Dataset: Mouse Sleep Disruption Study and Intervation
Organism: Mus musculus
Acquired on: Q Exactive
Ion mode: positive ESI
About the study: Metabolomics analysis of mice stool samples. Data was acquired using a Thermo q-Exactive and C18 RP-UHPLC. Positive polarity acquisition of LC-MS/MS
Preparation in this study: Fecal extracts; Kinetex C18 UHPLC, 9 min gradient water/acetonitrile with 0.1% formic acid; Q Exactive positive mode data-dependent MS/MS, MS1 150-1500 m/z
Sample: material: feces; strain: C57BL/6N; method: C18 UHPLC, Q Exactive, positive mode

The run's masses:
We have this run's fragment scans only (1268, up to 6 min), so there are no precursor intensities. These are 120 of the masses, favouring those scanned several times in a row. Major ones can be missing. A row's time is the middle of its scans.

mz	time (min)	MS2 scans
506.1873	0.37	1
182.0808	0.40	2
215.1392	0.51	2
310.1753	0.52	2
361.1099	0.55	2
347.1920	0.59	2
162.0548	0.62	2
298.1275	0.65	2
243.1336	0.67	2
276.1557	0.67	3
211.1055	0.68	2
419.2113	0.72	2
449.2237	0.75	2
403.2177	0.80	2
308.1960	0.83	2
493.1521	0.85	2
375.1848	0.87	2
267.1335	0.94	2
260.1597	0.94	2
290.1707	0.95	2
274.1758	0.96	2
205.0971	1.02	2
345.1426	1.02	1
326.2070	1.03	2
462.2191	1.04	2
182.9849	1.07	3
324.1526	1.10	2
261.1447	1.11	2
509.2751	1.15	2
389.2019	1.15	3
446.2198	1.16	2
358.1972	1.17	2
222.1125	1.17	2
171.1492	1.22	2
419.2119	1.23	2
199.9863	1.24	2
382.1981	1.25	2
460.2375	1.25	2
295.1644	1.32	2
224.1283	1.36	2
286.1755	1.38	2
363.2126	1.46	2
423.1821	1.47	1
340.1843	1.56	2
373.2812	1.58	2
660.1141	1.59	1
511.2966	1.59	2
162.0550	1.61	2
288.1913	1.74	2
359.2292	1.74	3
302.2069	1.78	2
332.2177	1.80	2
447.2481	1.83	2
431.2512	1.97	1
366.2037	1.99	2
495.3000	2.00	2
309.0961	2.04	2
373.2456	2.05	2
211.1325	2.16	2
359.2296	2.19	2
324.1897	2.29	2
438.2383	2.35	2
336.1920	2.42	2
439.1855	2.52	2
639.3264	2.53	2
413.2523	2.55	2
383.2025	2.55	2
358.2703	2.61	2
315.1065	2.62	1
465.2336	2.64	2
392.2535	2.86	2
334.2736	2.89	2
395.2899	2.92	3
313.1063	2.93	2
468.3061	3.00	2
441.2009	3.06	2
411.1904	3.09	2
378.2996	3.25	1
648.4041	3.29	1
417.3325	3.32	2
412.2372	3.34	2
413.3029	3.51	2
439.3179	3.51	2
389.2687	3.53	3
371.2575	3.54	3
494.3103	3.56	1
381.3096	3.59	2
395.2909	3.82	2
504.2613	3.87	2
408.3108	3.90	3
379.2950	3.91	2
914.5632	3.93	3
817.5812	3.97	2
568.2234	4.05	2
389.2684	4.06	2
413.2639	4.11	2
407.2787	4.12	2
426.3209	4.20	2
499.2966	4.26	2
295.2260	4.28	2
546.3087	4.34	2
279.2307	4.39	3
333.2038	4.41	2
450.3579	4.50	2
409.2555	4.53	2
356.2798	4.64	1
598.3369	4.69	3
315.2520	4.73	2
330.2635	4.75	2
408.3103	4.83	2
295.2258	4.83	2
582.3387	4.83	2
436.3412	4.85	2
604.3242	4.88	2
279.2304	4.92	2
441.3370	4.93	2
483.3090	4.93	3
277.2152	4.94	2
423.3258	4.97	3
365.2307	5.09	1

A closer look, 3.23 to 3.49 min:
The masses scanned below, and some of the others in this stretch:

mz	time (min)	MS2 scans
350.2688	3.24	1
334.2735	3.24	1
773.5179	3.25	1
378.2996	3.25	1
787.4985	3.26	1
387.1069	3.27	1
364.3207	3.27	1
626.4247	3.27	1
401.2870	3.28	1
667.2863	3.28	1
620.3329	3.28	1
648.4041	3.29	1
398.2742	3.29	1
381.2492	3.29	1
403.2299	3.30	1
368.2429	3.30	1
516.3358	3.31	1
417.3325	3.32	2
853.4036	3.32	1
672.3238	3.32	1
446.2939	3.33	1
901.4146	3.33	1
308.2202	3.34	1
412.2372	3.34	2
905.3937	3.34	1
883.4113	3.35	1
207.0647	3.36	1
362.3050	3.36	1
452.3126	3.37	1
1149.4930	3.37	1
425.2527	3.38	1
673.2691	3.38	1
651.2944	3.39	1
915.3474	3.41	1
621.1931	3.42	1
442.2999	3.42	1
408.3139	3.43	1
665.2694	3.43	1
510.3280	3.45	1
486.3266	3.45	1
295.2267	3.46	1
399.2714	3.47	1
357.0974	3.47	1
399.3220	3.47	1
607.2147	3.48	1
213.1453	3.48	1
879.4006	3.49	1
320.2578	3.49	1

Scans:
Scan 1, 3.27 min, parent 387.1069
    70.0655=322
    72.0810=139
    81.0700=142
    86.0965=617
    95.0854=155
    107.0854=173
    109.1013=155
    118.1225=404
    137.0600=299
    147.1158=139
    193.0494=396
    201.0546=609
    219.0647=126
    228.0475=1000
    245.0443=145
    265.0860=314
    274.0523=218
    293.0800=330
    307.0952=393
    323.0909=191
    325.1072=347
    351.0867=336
Neutral losses: 2 H2O to 351.0867, CH2O2 + H2O to 323.0909. Low-mass fragments fit 118.1225 C6H16NO+, 109.1013 C8H13+, 107.0854 C8H11+, 95.0854 C7H11+, 86.0965 C5H12N+, 81.0700 C6H9+, 72.0810 C4H10N+, 70.0655 C4H8N+. Commonly read as 86.0965 (leucine or isoleucine immonium), 70.0655 (proline immonium), though other structures fit.

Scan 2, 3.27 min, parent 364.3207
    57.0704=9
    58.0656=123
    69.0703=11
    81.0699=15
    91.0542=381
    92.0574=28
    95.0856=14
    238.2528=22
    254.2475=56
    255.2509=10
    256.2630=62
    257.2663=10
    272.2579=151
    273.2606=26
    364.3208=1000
Composition C23H42NO2+; not identified further. (p = 1.00). Class: Benzene and substituted derivatives.
Peaks: m/z 58.0656 C3H8N+ | m/z 91.0542 C7H7+ | m/z 238.2528 C16H32N+ (loss of C7H10O2) | m/z 254.2475 C16H32NO+ (loss of C7H10O) | m/z 256.2630 C16H34NO+ (loss of C7H8O) | m/z 272.2579 C16H34NO2+ (loss of C7H8) | m/z 364.3208 precursor

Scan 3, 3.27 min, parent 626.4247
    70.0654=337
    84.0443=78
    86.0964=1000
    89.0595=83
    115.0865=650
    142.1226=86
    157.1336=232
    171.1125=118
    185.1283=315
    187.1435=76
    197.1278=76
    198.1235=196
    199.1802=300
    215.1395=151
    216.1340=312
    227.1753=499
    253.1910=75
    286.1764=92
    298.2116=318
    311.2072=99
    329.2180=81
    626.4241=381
Ion C30H56N7O7+, likely [M+H]+ of C30H55N7O7; structure open. (p = 0.98). Class: Carboxylic acids and derivatives.
Peaks: m/z 70.0654 C4H8N+ | m/z 84.0443 C4H6NO+ | m/z 86.0964 C5H12N+ | m/z 115.0865 C5H11N2O+ | m/z 142.1226 C8H16NO+ | m/z 157.1336 C8H17N2O+ | m/z 171.1125 C8H15N2O2+ | m/z 185.1283 C9H17N2O2+ | m/z 187.1435 C9H19N2O2+ | m/z 197.1278 C10H17N2O2+ | m/z 198.1235 C9H16N3O2+ | m/z 199.1802 C11H23N2O+ | m/z 215.1395 C10H19N2O3+ | m/z 216.1340 C9H18N3O3+ | m/z 227.1753 C12H23N2O2+ | m/z 253.1910 C14H25N2O2+ | m/z 298.2116 C15H28N3O3+ | m/z 329.2180 C15H29N4O4+ | m/z 626.4241 precursor

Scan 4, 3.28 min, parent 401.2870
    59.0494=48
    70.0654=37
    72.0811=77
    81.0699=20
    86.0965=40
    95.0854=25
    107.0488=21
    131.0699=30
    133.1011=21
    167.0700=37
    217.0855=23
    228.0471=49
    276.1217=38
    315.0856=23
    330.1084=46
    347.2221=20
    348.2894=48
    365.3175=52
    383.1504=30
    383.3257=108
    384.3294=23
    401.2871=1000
Low-mass fragments fit 133.1011 C10H13+, 95.0854 C7H11+, 86.0965 C5H12N+, 81.0699 C6H9+, 72.0811 C4H10N+, 70.0654 C4H8N+, 59.0494 C3H7O+. Commonly read as 86.0965 (leucine or isoleucine immonium), 70.0654 (proline immonium), though other structures fit.

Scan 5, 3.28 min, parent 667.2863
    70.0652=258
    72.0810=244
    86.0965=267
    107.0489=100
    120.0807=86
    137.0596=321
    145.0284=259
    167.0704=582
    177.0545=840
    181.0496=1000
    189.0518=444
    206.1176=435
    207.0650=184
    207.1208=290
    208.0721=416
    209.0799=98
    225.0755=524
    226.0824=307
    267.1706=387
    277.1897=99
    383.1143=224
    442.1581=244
Ion formula probably C35H43N2O11+. This scan alone may not settle the call. (p = 0.69).
Peaks: m/z 70.0652 C4H8N+ | m/z 72.0810 C4H10N+ | m/z 86.0965 C5H12N+ | m/z 107.0489 C7H7O+ | m/z 120.0807 C8H10N+ | m/z 137.0596 C8H9O2+ | m/z 145.0284 C9H5O2+ | m/z 167.0704 C9H11O3+ | m/z 177.0545 C10H9O3+ | m/z 181.0496 C9H9O4+ | m/z 206.1176 C12H16NO2+ | m/z 207.0650 C11H11O4+ | m/z 208.0721 C11H12O4+• | m/z 209.0799 C11H13O4+ | m/z 225.0755 C11H13O5+ | m/z 226.0824 C11H14O5+• | m/z 267.1706 C14H23N2O3+ | m/z 277.1897 C16H25N2O2+ | m/z 442.1581 C19H26N2O10+•

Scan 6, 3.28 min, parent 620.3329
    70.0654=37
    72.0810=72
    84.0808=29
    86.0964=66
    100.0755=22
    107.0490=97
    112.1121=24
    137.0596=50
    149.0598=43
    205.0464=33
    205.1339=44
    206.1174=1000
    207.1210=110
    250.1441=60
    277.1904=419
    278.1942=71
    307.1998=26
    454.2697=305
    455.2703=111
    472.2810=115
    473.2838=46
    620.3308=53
Ion formula probably C35H46N3O7+. This scan alone may not settle the call. (p = 0.70).
Peaks: m/z 72.0810 C4H10N+ | m/z 86.0964 C5H12N+ | m/z 107.0490 C7H7O+ | m/z 137.0596 C8H9O2+ | m/z 149.0598 C9H9O2+ | m/z 205.1339 C12H17N2O+ | m/z 206.1174 C12H16NO2+ | m/z 250.1441 C14H20NO3+ | m/z 277.1904 C16H25N2O2+ | m/z 454.2697 C26H36N3O4+ (loss of C9H10O3) | m/z 472.2810 C26H38N3O5+ (loss of C9H8O2) | m/z 620.3308 precursor

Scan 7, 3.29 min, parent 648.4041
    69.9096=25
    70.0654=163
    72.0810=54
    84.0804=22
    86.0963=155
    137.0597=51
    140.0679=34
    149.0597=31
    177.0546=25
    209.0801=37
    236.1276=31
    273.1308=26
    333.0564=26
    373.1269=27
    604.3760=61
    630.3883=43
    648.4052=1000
Appears at about the same time as scan 3, and together they fit one molecule, C30H55N7O7, as [M+H]+ there and [M+Na]+ here. So this ion is probably C30H55N7NaO7+.
Peaks: m/z 70.0654 C4H8N+ | m/z 72.0810 C4H10N+ | m/z 84.0804 C5H10N+ | m/z 86.0963 C5H12N+ | m/z 137.0597 C8H9O2+ | m/z 149.0597 C9H9O2+ | m/z 177.0546 C10H9O3+ | m/z 236.1276 C13H18NO3+ | m/z 373.1269 C18H22NaO7+ | m/z 604.3760 C28H51N7NaO6+ (loss of C2H4O) | m/z 648.4052 precursor

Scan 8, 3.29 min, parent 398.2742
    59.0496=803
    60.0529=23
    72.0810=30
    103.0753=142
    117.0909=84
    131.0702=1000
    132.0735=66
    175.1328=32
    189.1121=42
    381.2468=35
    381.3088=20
Ion C18H40NO8+, likely [M+NH4]+ of C18H36O8; structure open. (p = 0.99). Class: Organooxygen compounds.
Structure candidates for C18H36O8 [M+NH4]+, most likely first: 20% CC(O)COC(C)COC(C)COC(C)COC(C)COC(C)C(=O)O (in silico) | 3% CC(O)COC(C)COC(C)COC(C)C(=O)OC(C)COC(C)CO | 77% none of these
Peaks: m/z 59.0496 C3H7O+ | m/z 103.0753 C5H11O2+ | m/z 117.0909 C6H13O2+ | m/z 131.0702 C6H11O3+ | m/z 189.1121 C9H17O4+

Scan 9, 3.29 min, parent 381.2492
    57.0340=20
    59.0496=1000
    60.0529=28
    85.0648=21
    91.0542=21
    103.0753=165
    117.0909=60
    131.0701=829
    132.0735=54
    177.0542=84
Ion C18H37O8+, likely [M+H]+ of C18H36O8; structure open. (p = 0.96). Class: Organooxygen compounds.
Structure candidates for C18H36O8 [M+H]+, most likely first: 18% CC(O)COC(C)COC(C)COC(C)COC(C)COC(C)C(=O)O (in silico) | 5% CC(O)COC(C)COC(C)COC(C)C(=O)OC(C)COC(C)CO | 3% CC(O)COC(C)COC(C)COC(C)COC(C)COCCC(=O)O | 74% none of these
Peaks: m/z 59.0496 C3H7O+ | m/z 103.0753 C5H11O2+ | m/z 117.0909 C6H13O2+ | m/z 131.0701 C6H11O3+ | m/z 177.0542 C10H9O3+

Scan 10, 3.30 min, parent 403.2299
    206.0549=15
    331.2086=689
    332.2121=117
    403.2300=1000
Appears at about the same time as scan 8, and the two masses fit one molecule, C18H36O8, as [M+NH4]+ there and [M+Na]+ here. That would make the ion C18H36NaO8+.
Structure candidates for C18H36O8 [M+Na]+, most likely first: 24% CCC(C)COCCOCCOCCOCCOCCOCCC(=O)O | 23% CC(O)COC(C)COC(C)COC(C)COC(C)COCCC(=O)O | 4% CCCCCOCCOCCOCCOCCOCCOCCC(=O)O | 49% none of these
Peaks: m/z 331.2086 C15H32NaO6+ (loss of C3H4O2) | m/z 403.2300 precursor

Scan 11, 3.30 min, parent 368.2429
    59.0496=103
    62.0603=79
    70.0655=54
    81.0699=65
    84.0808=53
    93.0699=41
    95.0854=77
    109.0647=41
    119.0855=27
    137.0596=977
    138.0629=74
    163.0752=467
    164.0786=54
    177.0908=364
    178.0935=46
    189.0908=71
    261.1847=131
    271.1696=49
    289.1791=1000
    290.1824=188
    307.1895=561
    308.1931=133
Formula candidates: C20H34NO5+ 0.61. Under C20H34NO5+: assigned ions: 307.1895 C18H27O4+, 289.1791 C18H25O3+, 271.1696 C18H23O2+, 261.1847 C17H25O2+, 189.0908 C12H13O2+, 177.0908 C11H13O2+, 163.0752 C10H11O2+, 137.0596 C8H9O2+, 109.0647 C7H9O+, 95.0854 C7H11+, 93.0699 C7H9+, 81.0699 C6H9+, 59.0496 C3H7O+.

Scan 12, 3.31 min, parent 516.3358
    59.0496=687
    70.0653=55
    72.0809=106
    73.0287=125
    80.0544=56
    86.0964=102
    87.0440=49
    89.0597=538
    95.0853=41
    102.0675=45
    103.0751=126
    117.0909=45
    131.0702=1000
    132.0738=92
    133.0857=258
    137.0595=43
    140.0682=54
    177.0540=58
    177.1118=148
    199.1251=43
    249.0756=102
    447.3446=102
Ion formula probably C27H50NO6S+. Another ion of the same compound would help confirm this. (p = 0.53).
Peaks: m/z 59.0496 C3H7O+ | m/z 70.0653 C4H8N+ | m/z 72.0809 C4H10N+ | m/z 73.0287 C3H5O2+ | m/z 86.0964 C5H12N+ | m/z 87.0440 C4H7O2+ | m/z 95.0853 C7H11+ | m/z 103.0751 C5H11O2+ | m/z 117.0909 C6H13O2+ | m/z 131.0702 C6H11O3+ | m/z 137.0595 C8H9O2+ | m/z 177.0540 C10H9O3+ | m/z 249.0756 C13H13O5+

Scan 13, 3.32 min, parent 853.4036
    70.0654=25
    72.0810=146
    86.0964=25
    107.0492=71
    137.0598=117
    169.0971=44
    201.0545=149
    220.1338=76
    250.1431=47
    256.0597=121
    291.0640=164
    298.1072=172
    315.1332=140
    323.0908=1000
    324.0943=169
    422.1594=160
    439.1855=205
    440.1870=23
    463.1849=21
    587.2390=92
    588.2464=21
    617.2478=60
Low-mass fragments fit 107.0492 C7H7O+, 72.0810 C4H10N+.

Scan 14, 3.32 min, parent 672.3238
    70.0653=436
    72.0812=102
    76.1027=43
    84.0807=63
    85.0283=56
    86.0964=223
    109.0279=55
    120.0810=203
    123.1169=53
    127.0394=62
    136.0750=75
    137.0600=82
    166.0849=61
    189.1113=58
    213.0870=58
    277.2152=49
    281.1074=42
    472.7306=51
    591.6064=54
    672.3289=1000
Low-mass fragments fit 127.0394 C6H7O3+, 123.1169 C9H15+, 120.0810 C8H10N+, 86.0964 C5H12N+, 85.0283 C4H5O2+, 84.0807 C5H10N+, 72.0812 C4H10N+, 70.0653 C4H8N+. Commonly read as 120.0810 (phenylalanine immonium), 86.0964 (leucine or isoleucine immonium), 70.0653 (proline immonium), though other structures fit.

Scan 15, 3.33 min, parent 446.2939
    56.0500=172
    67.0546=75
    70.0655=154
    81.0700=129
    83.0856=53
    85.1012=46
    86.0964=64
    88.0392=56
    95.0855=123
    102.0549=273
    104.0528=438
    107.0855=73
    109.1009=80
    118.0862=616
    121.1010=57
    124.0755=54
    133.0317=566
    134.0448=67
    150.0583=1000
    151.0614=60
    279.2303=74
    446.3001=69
Ion C23H44NO5S+, likely [M+H]+ of C23H43NO5S; structure open. (p = 0.91). Class: Carboxylic acids and derivatives.
Peaks: m/z 56.0500 C3H6N+ | m/z 67.0546 C5H7+ | m/z 70.0655 C4H8N+ | m/z 81.0700 C6H9+ | m/z 83.0856 C6H11+ | m/z 85.1012 C6H13+ | m/z 86.0964 C5H12N+ | m/z 88.0392 C3H6NO2+ | m/z 95.0855 C7H11+ | m/z 102.0549 C4H8NO2+ | m/z 104.0528 C4H10NS+ | m/z 107.0855 C8H11+ | m/z 109.1009 C8H13+ | m/z 118.0862 C5H12NO2+ | m/z 121.1010 C9H13+ | m/z 124.0755 C7H10NO+ | m/z 133.0317 C5H9O2S+ | m/z 134.0448 C4H8NO4+ | m/z 150.0583 C5H12NO2S+ | m/z 279.2303 C18H31O2+ (loss of C5H13NO3S)

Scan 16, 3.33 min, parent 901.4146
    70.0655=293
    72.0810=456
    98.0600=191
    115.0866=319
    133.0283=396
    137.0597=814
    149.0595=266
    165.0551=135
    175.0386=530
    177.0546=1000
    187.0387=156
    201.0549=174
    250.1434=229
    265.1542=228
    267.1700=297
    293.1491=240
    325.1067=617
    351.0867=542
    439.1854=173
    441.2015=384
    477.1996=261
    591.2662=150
Low-mass fragments fit 115.0866 C5H11N2O+, 72.0810 C4H10N+, 70.0655 C4H8N+. Commonly read as 70.0655 (proline immonium), though other structures fit.

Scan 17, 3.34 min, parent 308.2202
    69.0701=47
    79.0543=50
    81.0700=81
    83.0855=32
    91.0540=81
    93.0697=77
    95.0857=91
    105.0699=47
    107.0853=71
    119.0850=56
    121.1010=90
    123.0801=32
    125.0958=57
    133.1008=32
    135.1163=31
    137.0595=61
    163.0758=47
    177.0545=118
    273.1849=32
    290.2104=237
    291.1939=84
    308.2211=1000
Ion formula probably C18H30NO3+. (p = 0.72).
Peaks: m/z 69.0701 C5H9+ | m/z 79.0543 C6H7+ | m/z 81.0700 C6H9+ | m/z 83.0855 C6H11+ | m/z 91.0540 C7H7+ | m/z 93.0697 C7H9+ | m/z 95.0857 C7H11+ | m/z 105.0699 C8H9+ | m/z 107.0853 C8H11+ | m/z 119.0850 C9H11+ (loss of C9H19NO3) | m/z 121.1010 C9H13+ (loss of C9H17NO3) | m/z 123.0801 C8H11O+ (loss of C10H19NO2) | m/z 125.0958 C8H13O+ (loss of C10H17NO2) | m/z 133.1008 C10H13+ (loss of C8H17NO3) | m/z 135.1163 C10H15+ (loss of C8H15NO3) | m/z 137.0595 C8H9O2+ (loss of C10H21NO) | m/z 163.0758 C10H11O2+ (loss of C8H19NO) | m/z 273.1849 C18H25O2+ (loss of H2O + NH3) | m/z 290.2104 C18H28NO2+ (loss of H2O) | m/z 291.1939 C18H27O3+ (loss of NH3) | m/z 308.2211 precursor

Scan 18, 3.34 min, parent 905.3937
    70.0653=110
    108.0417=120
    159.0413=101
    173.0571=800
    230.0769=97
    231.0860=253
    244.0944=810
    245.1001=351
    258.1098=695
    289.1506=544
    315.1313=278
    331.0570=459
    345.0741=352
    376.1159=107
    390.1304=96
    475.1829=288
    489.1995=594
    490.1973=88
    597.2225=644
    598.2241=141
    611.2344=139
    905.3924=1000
Low-mass fragments fit 70.0653 C4H8N+.

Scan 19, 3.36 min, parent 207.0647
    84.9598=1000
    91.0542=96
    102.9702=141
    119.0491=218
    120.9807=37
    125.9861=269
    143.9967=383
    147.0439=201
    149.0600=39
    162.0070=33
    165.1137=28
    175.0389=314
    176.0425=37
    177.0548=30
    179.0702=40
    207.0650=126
Reads as calcium adduct ion (CaC5H15N2O4+). (p = 0.87)

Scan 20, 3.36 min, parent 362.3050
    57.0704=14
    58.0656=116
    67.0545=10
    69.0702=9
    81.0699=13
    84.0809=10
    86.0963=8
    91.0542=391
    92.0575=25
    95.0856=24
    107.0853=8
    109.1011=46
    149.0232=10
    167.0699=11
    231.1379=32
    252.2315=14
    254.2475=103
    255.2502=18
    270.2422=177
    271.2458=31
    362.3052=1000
[M]+ of C23H40NO2; probably C[N+](C)(CCCCCCCCCCCCCC(=O)O)Cc1ccccc1 or a near isomer. (p = 0.74). Class: Benzene and substituted derivatives.
Peaks: m/z 58.0656 C3H8N+ | m/z 91.0542 C7H7+ | m/z 95.0856 C7H11+ | m/z 109.1011 C8H13+ | m/z 254.2475 C16H32NO+ (loss of C7H8O) | m/z 270.2422 C16H32NO2+ (loss of C7H8) | m/z 362.3052 precursor

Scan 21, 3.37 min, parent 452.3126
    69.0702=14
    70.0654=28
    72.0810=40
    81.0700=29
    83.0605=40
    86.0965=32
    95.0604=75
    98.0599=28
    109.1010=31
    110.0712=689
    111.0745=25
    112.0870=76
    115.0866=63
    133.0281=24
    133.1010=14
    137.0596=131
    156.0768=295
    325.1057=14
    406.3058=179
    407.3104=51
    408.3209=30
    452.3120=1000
Ion C24H42N3O5+, likely [M+H]+ of C24H41N3O5; structure open. (p = 0.91). Class: Carboxylic acids and derivatives.
Structure candidates for C24H41N3O5 [M+H]+, most likely first: 12% O=C(O)CCCCCCCCCCCCCCCCC(=O)NC(Cc1cnc[nH]1)C(=O)O (in silico) | 4% O=C(CCCCCCCC1OC1CCCCCCCCO)NC(Cc1cnc[nH]1)C(=O)O (in silico) | 84% none of these
Peaks: m/z 70.0654 C4H8N+ | m/z 72.0810 C4H10N+ | m/z 81.0700 C6H9+ | m/z 83.0605 C4H7N2+ | m/z 86.0965 C5H12N+ | m/z 95.0604 C5H7N2+ | m/z 98.0599 C5H8NO+ | m/z 109.1010 C8H13+ | m/z 110.0712 C5H8N3+ | m/z 112.0870 C5H10N3+ | m/z 115.0866 C5H11N2O+ | m/z 137.0596 C8H9O2+ | m/z 156.0768 C6H10N3O2+ | m/z 406.3058 C23H40N3O3+ (loss of CH2O2) | m/z 408.3209 C23H42N3O3+ (loss of CO2) | m/z 452.3120 precursor

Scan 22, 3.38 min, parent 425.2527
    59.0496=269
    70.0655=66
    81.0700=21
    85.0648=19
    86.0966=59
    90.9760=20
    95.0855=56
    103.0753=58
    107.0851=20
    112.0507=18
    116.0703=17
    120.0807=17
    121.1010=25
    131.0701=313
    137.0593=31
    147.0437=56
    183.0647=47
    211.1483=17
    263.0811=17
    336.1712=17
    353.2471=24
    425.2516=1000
Low-mass fragments fit 121.1010 C9H13+, 120.0807 C8H10N+, 116.0703 C5H10NO2+, 107.0851 C8H11+, 95.0855 C7H11+, 86.0966 C5H12N+, 81.0700 C6H9+, 70.0655 C4H8N+, 59.0496 C3H7O+. Commonly read as 86.0966 (leucine or isoleucine immonium), 70.0655 (proline immonium), though other structures fit.

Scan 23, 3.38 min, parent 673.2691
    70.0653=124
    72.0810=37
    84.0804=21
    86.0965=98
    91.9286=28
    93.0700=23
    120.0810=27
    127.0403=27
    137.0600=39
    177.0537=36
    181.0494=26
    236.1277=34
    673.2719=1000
Ion formula probably C35H42N2NaO10+. Another ion of the same compound would help confirm this. (p = 0.71).
Peaks: m/z 70.0653 C4H8N+ | m/z 72.0810 C4H10N+ | m/z 84.0804 C5H10N+ | m/z 86.0965 C5H12N+ | m/z 93.0700 C7H9+ | m/z 120.0810 C8H10N+ | m/z 137.0600 C8H9O2+ | m/z 177.0537 C10H9O3+ | m/z 181.0494 C9H9O4+ | m/z 236.1277 C13H18NO3+ | m/z 673.2719 precursor

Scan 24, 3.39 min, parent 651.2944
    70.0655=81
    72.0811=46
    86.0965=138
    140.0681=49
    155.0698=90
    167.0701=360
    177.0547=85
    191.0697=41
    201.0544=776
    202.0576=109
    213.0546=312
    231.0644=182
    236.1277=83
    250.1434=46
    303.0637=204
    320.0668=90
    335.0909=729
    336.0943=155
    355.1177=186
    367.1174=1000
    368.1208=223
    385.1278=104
Ion formula probably C35H43N2O10+. (p = 0.76).
Peaks: m/z 70.0655 C4H8N+ | m/z 72.0811 C4H10N+ | m/z 86.0965 C5H12N+ | m/z 155.0698 C8H11O3+ | m/z 167.0701 C9H11O3+ | m/z 177.0547 C10H9O3+ | m/z 191.0697 C11H11O3+ | m/z 201.0544 C12H9O3+ | m/z 213.0546 C13H9O3+ | m/z 231.0644 C13H11O4+ | m/z 236.1277 C13H18NO3+ | m/z 250.1434 C14H20NO3+ | m/z 303.0637 C19H11O4+ | m/z 335.0909 C20H15O5+ | m/z 355.1177 C20H19O6+ | m/z 367.1174 C21H19O6+ | m/z 385.1278 C21H21O7+

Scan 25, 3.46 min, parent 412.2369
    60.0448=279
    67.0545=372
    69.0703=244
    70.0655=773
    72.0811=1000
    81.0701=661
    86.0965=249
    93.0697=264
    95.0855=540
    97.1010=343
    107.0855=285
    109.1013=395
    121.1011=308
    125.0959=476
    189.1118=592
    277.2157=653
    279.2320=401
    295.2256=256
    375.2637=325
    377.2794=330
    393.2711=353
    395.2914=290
Ion formula probably C18H38NO7S+. This scan alone may not settle the call. (p = 0.83).
Peaks: m/z 67.0545 C5H7+ | m/z 69.0703 C5H9+ | m/z 81.0701 C6H9+ | m/z 93.0697 C7H9+ | m/z 95.0855 C7H11+ | m/z 97.1010 C7H13+ | m/z 107.0855 C8H11+ | m/z 109.1013 C8H13+ | m/z 121.1011 C9H13+ | m/z 125.0959 C8H13O+ | m/z 189.1118 C9H17O4+

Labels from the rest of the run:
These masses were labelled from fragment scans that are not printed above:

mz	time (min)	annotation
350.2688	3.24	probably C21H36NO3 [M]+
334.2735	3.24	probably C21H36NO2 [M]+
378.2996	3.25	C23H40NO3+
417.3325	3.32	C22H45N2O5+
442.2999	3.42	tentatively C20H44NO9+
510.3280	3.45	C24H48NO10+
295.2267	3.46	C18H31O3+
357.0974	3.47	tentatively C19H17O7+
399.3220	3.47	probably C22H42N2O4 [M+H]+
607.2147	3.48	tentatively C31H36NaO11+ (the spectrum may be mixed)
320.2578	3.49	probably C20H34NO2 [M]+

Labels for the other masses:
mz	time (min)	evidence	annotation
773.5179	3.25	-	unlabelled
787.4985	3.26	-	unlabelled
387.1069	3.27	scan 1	unlabelled
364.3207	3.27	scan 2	C23H42NO2+
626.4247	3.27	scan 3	probably C30H55N7O7 [M+H]+
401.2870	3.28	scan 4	unlabelled
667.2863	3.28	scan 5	tentatively C35H43N2O11+
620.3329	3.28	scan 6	tentatively C35H46N3O7+
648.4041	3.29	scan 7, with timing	probably [M+Na]+ of the molecule that gives 626.4247 (C30H55N7O7)
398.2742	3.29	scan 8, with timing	probably [M+NH4]+ of the molecule that gives 381.2492 (C18H36O8)
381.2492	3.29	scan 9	probably C18H36O8 [M+H]+
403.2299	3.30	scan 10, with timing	probably [M+Na]+ of the molecule that gives 381.2492 (C18H36O8)
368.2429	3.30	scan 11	unlabelled
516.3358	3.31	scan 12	tentatively C27H50NO6S+
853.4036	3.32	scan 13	unlabelled
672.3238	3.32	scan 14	unlabelled
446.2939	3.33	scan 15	probably C23H43NO5S [M+H]+
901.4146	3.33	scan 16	unlabelled
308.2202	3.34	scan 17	tentatively C18H30NO3+
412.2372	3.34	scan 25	tentatively C18H38NO7S+
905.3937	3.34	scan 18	unlabelled
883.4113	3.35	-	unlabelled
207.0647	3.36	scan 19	probably a calcium adduct ion
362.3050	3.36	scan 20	likely C[N+](C)(CCCCCCCCCCCCCC(=O)O)Cc1ccccc1 or an isomer, C23H40NO2 [M]+
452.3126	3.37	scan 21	probably C24H41N3O5 [M+H]+
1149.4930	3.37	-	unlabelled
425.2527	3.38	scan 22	unlabelled
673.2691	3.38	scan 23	tentatively C35H42N2NaO10+
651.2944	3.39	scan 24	tentatively C35H43N2O10+
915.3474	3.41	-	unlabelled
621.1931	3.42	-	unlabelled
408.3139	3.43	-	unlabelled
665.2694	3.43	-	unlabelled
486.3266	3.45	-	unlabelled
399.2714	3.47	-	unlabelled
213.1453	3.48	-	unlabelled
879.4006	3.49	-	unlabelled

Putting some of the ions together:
- At 3.27 min, 2 masses probably come from one molecule, C30H55N7O7: 626.4247 [M+H]+ and 648.4041 [M+Na]+.
- At 3.29 min, 3 masses probably come from one molecule, C18H36O8: 381.2492 [M+H]+, 403.2299 [M+Na]+ and 398.2742 [M+NH4]+.